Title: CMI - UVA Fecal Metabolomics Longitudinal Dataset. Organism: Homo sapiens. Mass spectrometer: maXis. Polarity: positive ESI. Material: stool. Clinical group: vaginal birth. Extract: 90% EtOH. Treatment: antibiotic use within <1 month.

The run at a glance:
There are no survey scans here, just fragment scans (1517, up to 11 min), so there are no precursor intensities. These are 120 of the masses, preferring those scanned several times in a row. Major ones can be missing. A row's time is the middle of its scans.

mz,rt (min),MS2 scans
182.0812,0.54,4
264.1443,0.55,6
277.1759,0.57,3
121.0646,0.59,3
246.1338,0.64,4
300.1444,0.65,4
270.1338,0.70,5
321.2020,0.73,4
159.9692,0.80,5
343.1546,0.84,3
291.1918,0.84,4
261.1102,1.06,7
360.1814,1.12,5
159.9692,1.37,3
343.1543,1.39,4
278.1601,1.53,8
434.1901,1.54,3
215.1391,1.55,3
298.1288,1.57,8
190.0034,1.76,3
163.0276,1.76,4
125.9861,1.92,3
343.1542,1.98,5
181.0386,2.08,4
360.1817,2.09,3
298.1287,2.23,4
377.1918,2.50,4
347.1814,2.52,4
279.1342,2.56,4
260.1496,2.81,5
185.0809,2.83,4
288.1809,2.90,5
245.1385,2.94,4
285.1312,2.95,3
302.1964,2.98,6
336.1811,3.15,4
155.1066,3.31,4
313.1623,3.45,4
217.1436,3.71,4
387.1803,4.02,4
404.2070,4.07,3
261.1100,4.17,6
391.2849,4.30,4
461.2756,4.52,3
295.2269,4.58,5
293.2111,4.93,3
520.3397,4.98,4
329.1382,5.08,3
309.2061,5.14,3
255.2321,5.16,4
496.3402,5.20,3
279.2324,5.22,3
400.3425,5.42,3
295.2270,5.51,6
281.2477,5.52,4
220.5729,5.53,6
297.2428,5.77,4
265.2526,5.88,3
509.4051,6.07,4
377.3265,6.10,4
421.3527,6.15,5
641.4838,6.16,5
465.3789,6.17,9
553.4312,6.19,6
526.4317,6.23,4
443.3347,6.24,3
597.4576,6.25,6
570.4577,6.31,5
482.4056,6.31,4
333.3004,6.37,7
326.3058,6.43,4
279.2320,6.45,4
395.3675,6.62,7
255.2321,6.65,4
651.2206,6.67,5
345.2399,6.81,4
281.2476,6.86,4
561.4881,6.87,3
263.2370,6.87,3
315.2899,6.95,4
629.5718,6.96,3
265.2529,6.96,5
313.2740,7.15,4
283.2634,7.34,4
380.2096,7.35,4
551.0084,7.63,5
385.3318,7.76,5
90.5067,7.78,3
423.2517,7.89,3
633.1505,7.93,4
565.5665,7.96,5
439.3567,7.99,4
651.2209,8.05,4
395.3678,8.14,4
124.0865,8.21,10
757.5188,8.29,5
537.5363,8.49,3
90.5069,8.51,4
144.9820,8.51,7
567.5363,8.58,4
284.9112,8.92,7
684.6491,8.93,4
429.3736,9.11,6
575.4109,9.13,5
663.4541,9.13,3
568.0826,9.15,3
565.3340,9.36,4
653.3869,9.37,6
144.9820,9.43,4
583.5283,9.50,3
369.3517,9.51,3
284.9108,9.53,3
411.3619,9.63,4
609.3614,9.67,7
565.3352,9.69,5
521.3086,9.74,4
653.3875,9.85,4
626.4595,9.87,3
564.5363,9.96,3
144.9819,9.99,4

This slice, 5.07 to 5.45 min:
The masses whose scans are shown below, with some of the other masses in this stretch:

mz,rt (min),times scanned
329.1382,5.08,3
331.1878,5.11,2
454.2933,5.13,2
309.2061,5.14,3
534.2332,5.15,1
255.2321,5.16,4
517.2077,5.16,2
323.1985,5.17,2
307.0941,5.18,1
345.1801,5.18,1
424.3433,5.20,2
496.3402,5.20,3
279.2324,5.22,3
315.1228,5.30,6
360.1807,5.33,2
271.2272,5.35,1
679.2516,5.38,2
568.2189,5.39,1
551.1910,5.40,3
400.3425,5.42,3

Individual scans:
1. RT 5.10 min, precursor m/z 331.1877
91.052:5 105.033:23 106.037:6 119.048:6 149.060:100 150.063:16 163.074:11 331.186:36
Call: Best ion formula, uncertain: C18H28NaO4+. A better scan would help confirm this.
Fragment ions: m/z 331.186 C18H28NaO4+ (precursor) | m/z 163.074 C10H11O2+ | m/z 149.060 C9H9O2+ | m/z 119.048 C8H7O+ | m/z 105.033 C7H5O+

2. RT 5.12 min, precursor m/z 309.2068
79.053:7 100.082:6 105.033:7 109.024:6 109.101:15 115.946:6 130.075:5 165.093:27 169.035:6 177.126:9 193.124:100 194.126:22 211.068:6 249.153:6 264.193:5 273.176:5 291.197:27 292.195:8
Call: Composition C18H29O4+; not identified further. A better scan would help confirm this.

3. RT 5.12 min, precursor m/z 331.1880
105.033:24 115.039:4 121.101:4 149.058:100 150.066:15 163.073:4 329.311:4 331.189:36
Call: Best ion formula, uncertain: C18H28NaO4+. A better scan would help confirm this.
Fragment ions: m/z 331.189 C18H28NaO4+ (precursor) | m/z 163.073 C8H12NaO2+ | m/z 149.058 C9H9O2+ | m/z 121.101 C9H13+ | m/z 115.039 C5H7O3+ | m/z 105.033 C7H5O+

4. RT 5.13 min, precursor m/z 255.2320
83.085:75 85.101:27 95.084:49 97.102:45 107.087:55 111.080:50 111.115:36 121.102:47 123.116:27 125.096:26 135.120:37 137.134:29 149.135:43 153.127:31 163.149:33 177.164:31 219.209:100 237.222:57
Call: Ion C16H31O2+, likely [M+H]+ of C16H30O2; structure open. Class: Lactones.
Chance of each structure for C16H30O2 [M+H]+: 0.09 5-hexadecanolide, CCCCCCCCCCCC1CCCC(=O)O1 | 0.05 5-(2-octylcyclopropyl)pentanoic acid, CCCCCCCCC1CC1CCCCC(=O)O | 0.04 8-(2-hexylcyclopropyl)octanoic acid, CCCCCCC1CC1CCCCCCC(=O)O | 0.82 not listed
Fragment ions: m/z 237.222 C16H29O+ (H2O lost) | m/z 177.164 C13H21+ | m/z 153.127 C10H17O+ | m/z 125.096 C8H13O+ | m/z 123.116 C9H15+ | m/z 121.102 C9H13+ | m/z 111.080 C7H11O+ | m/z 97.102 C7H13+ | m/z 85.101 C6H13+ | m/z 83.085 C6H11+

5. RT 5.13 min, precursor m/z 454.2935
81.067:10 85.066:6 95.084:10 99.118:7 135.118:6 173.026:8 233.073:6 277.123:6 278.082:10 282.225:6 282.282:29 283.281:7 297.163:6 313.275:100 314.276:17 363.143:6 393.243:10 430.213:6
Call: Composition C21H45NO7P+; not identified further.

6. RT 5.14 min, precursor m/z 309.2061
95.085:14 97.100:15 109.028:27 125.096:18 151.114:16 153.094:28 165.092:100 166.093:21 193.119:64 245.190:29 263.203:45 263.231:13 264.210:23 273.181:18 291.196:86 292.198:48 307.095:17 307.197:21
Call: Best ion formula, uncertain: C18H29O4+.

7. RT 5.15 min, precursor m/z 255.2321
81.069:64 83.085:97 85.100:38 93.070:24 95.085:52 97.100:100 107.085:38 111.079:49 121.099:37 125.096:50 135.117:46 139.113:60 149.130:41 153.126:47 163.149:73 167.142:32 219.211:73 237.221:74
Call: Composition C16H31O2+; not identified further.

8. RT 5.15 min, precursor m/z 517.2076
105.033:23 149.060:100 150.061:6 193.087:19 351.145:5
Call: Best ion formula, uncertain: C27H33O10+. Another ion of the same compound would help confirm this.
Fragment ions: m/z 149.060 C9H9O2+ | m/z 105.033 C7H5O+

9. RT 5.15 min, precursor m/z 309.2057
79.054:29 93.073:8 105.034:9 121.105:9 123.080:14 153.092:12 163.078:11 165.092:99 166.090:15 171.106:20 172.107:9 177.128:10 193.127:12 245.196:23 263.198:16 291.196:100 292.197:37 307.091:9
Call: Best ion formula, uncertain: C18H29O4+. A better scan would help confirm this.

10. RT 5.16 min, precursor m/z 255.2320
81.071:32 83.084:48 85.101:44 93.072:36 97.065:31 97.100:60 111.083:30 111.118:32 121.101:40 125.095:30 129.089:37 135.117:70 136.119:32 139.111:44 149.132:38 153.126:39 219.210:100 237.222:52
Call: Composition C16H31O2+; not identified further. A better scan would help confirm this.

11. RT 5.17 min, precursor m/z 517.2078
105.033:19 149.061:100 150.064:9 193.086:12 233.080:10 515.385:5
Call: Best ion formula, uncertain: C27H33O10+. A better scan would help confirm this.

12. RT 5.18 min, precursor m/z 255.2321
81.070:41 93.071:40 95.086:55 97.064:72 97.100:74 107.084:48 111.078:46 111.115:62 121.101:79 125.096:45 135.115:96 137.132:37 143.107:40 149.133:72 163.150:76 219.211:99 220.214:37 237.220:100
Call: Composition C16H31O2+; not identified further. A better scan would help confirm this.

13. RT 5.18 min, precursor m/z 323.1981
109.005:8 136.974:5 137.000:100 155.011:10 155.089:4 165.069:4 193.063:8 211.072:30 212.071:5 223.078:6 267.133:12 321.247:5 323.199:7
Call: Ranked ion formulas (unconfirmed): C15H32O5P+ 0.24.

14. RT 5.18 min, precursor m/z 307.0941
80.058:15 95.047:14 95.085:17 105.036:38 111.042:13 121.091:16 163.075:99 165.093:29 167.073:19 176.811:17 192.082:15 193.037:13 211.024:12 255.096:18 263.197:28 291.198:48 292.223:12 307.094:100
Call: Best ion formula, uncertain: C17H16NaO4+. Much of the strong signal is not assigned to this ion.

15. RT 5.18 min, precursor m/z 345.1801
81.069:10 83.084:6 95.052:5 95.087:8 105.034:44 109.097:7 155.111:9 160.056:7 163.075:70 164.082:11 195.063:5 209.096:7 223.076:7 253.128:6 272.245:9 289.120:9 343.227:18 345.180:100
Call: Ion C19H25N2O4+, likely [M+H]+ of C19H24N2O4; structure open. A better scan would help confirm this.
Fragment ions: m/z 345.180 C19H25N2O4+ (precursor) | m/z 209.096 C15H13O+ | m/z 164.082 C10H12O2+• | m/z 163.075 C10H11O2+ | m/z 105.034 C7H5O+ | m/z 83.084 C6H11+ | m/z 81.069 C6H9+

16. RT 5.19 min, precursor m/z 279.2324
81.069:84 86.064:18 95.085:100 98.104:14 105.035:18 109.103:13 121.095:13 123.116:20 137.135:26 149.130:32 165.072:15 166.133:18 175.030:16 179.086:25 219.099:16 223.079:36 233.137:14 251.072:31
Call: Composition C18H31O2+; not identified further. Much of the strong signal is not assigned to this ion.

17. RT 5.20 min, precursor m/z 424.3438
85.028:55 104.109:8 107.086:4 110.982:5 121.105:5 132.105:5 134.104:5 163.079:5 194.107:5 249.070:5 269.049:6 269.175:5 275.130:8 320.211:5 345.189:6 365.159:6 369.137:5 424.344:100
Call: Best ion formula, uncertain: C25H46NO4+. A better scan would help confirm this.
Fragment ions: m/z 424.344 C25H46NO4+ (precursor) | m/z 269.175 C15H25O4+ | m/z 107.086 C8H11+ | m/z 85.028 C4H5O2+

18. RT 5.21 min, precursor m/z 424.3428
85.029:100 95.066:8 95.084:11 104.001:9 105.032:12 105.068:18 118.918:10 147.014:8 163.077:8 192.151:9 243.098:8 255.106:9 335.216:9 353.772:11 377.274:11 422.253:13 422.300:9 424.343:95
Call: Best ion formula, uncertain: C25H46NO4+. Class: Fatty Acyls.
Fragment ions: m/z 424.343 C25H46NO4+ (precursor) | m/z 85.029 C4H5O2+

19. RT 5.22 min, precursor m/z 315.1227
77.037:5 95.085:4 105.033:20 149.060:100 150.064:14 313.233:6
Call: [M+H]+ of C18H18O5, probably Diethylene glycol dibenzoate, O=C(OCCOCCOC(=O)c1ccccc1)c1ccccc1. A better scan would help confirm this.
Chance of each structure for C18H18O5 [M+H]+: 0.80 Diethylene glycol dibenzoate, O=C(OCCOCCOC(=O)c1ccccc1)c1ccccc1 | 0.20 not listed
Fragment ions: m/z 149.060 C9H9O2+ | m/z 105.033 C7H5O+ benzoyl | m/z 95.085 C7H11+

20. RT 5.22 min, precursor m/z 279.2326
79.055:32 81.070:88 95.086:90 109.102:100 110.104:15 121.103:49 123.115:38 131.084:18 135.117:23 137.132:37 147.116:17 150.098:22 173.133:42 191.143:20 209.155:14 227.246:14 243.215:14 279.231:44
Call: Composition C18H31O2+; not identified further. A better scan would help confirm this.
Fragment ions: m/z 279.231 C18H31O2+ (precursor) | m/z 191.143 C13H19O+ (C5H12O lost) | m/z 137.132 C10H17+ | m/z 135.117 C10H15+ | m/z 109.102 C8H13+ | m/z 95.086 C7H11+ | m/z 81.070 C6H9+ | m/z 79.055 C6H7+

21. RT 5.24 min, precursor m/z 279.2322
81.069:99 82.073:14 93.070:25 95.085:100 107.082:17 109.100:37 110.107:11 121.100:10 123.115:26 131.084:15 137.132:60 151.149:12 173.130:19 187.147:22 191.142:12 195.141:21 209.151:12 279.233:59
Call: Low-mass fragments fit 137.132 C10H17+, 93.070 C7H9+, 81.069 C6H9+.

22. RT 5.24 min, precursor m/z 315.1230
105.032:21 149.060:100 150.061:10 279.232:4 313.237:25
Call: [M+H]+ of C18H18O5, probably Diethylene glycol dibenzoate, O=C(OCCOCCOC(=O)c1ccccc1)c1ccccc1. A better scan would help confirm this.
Chance of each structure for C18H18O5 [M+H]+: 0.80 Diethylene glycol dibenzoate, O=C(OCCOCCOC(=O)c1ccccc1)c1ccccc1 | 0.20 not listed
Fragment ions: m/z 149.060 C9H9O2+

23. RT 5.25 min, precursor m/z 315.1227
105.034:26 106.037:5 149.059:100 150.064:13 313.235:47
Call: [M+H]+ of C18H18O5, probably Diethylene glycol dibenzoate, O=C(OCCOCCOC(=O)c1ccccc1)c1ccccc1.
Chance of each structure for C18H18O5 [M+H]+: 0.84 Diethylene glycol dibenzoate, O=C(OCCOCCOC(=O)c1ccccc1)c1ccccc1 | 0.16 not listed
Fragment ions: m/z 149.059 C9H9O2+ | m/z 105.034 C7H5O+ benzoyl

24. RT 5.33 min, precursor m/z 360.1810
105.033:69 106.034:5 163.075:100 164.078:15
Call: [M+NH4]+ of C20H22O5; probably Di(propylene glycol) dibenzoate, CC(COCC(C)OC(=O)c1ccccc1)OC(=O)c1ccccc1 or a near isomer. Class: Benzene and substituted derivatives.
Chance of each structure for C20H22O5 [M+NH4]+: 0.31 Di(propylene glycol) dibenzoate, CC(COCC(C)OC(=O)c1ccccc1)OC(=O)c1ccccc1 | 0.14 2-(2-benzoyloxypropoxy)propyl benzoate, CC(COC(=O)c1ccccc1)OCC(C)OC(=O)c1ccccc1 | 0.06 2-(1-benzoyloxypropan-2-yloxy)propyl benzoate, CC(COC(=O)c1ccccc1)OC(C)COC(=O)c1ccccc1 | 0.04 3-(3-benzoyloxypropoxy)propyl benzoate, O=C(OCCCOCCCOC(=O)c1ccccc1)c1ccccc1 | 0.45 not listed
Fragment ions: m/z 163.075 C10H11O2+ | m/z 105.033 C7H5O+

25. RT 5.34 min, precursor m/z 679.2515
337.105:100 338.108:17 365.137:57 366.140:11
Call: Ranked ion formulas (unconfirmed): C38H40NaO10+ 0.37; C33H44O13P+ 0.36.

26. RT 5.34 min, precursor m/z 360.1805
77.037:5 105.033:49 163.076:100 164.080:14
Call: [M+NH4]+ of C20H22O5; probably Di(propylene glycol) dibenzoate, CC(COCC(C)OC(=O)c1ccccc1)OC(=O)c1ccccc1 or a near isomer. Class: Benzene and substituted derivatives.
Chance of each structure for C20H22O5 [M+NH4]+: 0.31 Di(propylene glycol) dibenzoate, CC(COCC(C)OC(=O)c1ccccc1)OC(=O)c1ccccc1 | 0.14 2-(2-benzoyloxypropoxy)propyl benzoate, CC(COC(=O)c1ccccc1)OCC(C)OC(=O)c1ccccc1 | 0.06 2-(1-benzoyloxypropan-2-yloxy)propyl benzoate, CC(COC(=O)c1ccccc1)OC(C)COC(=O)c1ccccc1 | 0.04 3-(3-benzoyloxypropoxy)propyl benzoate, O=C(OCCCOCCCOC(=O)c1ccccc1)c1ccccc1 | 0.45 not listed
Fragment ions: m/z 163.076 C10H11O2+ | m/z 105.033 C7H5O+

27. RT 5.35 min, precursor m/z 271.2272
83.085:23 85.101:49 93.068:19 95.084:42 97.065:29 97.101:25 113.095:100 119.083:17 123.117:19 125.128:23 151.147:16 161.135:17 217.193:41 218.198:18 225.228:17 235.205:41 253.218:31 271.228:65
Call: Neutral losses: 2 H2O to 235.205. Low-mass fragments fit 123.117 C9H15+, 113.095 C7H13O+, 97.101 C7H13+, 85.101 C6H13+.

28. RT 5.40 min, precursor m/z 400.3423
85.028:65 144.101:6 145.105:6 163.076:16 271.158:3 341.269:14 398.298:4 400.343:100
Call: Lipid: CAR 16:0 (C23H45NO4, [M+H]+). The spectrum gives chain length, not branching or attachment site.
Fragment ions: m/z 400.343 C23H46NO4+ (precursor) | m/z 163.076 C10H11O2+ | m/z 85.028 C4H5O2+

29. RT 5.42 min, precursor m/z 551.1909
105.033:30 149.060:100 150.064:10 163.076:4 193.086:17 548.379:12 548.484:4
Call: Ion C30H31O10+, likely [M+H]+ of C30H30O10; structure open. Class: Benzene and substituted derivatives. A better scan would help confirm this.
Chance of each structure for C30H30O10 [M+H]+: 0.19 O=C(OCCOCCOC(=O)c1ccccc1C(=O)OCCOCCOC(=O)c1ccccc1)c1ccccc1 (in silico) | 0.81 not listed
Fragment ions: m/z 193.086 C11H13O3+ | m/z 163.076 C10H11O2+ | m/z 149.060 C9H9O2+ | m/z 105.033 C7H5O+

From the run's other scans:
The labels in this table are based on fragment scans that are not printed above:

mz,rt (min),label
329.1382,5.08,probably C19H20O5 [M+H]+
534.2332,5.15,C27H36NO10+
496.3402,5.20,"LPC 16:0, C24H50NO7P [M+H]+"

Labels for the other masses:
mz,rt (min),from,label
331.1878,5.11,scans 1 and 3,tentatively C18H28NaO4+
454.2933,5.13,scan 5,probably C21H45NO7P+
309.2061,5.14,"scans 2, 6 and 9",probably C18H29O4+
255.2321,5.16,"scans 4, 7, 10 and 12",probably C16H30O2 [M+H]+
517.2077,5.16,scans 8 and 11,tentatively C27H33O10+
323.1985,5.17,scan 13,unassigned
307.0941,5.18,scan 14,tentatively C17H16NaO4+ (the spectrum may be mixed)
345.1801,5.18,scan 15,probably C19H24N2O4 [M+H]+
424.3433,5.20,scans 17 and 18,tentatively C25H46NO4+
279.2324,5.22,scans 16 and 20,probably C18H31O2+ (the spectrum may be mixed)
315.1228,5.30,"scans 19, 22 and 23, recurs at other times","likely Diethylene glycol dibenzoate, C18H18O5 [M+H]+, usually a lab contaminant (perhaps background, or a peak's tail)"
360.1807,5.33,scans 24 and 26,"likely Di(propylene glycol) dibenzoate or an isomer, C20H22O5 [M+NH4]+, usually a lab contaminant"
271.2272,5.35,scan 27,unassigned
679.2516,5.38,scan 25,unassigned
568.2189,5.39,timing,probably [M+NH4]+ of the molecule that gives 551.1910 (C30H30O10)
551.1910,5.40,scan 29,probably C30H30O10 [M+H]+
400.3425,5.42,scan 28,"CAR 16:0, C23H45NO4 [M+H]+"

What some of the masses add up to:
- At 5.40 min, 2 masses probably come from one molecule, C30H30O10: 551.1910 [M+H]+ and 568.2189 [M+NH4]+.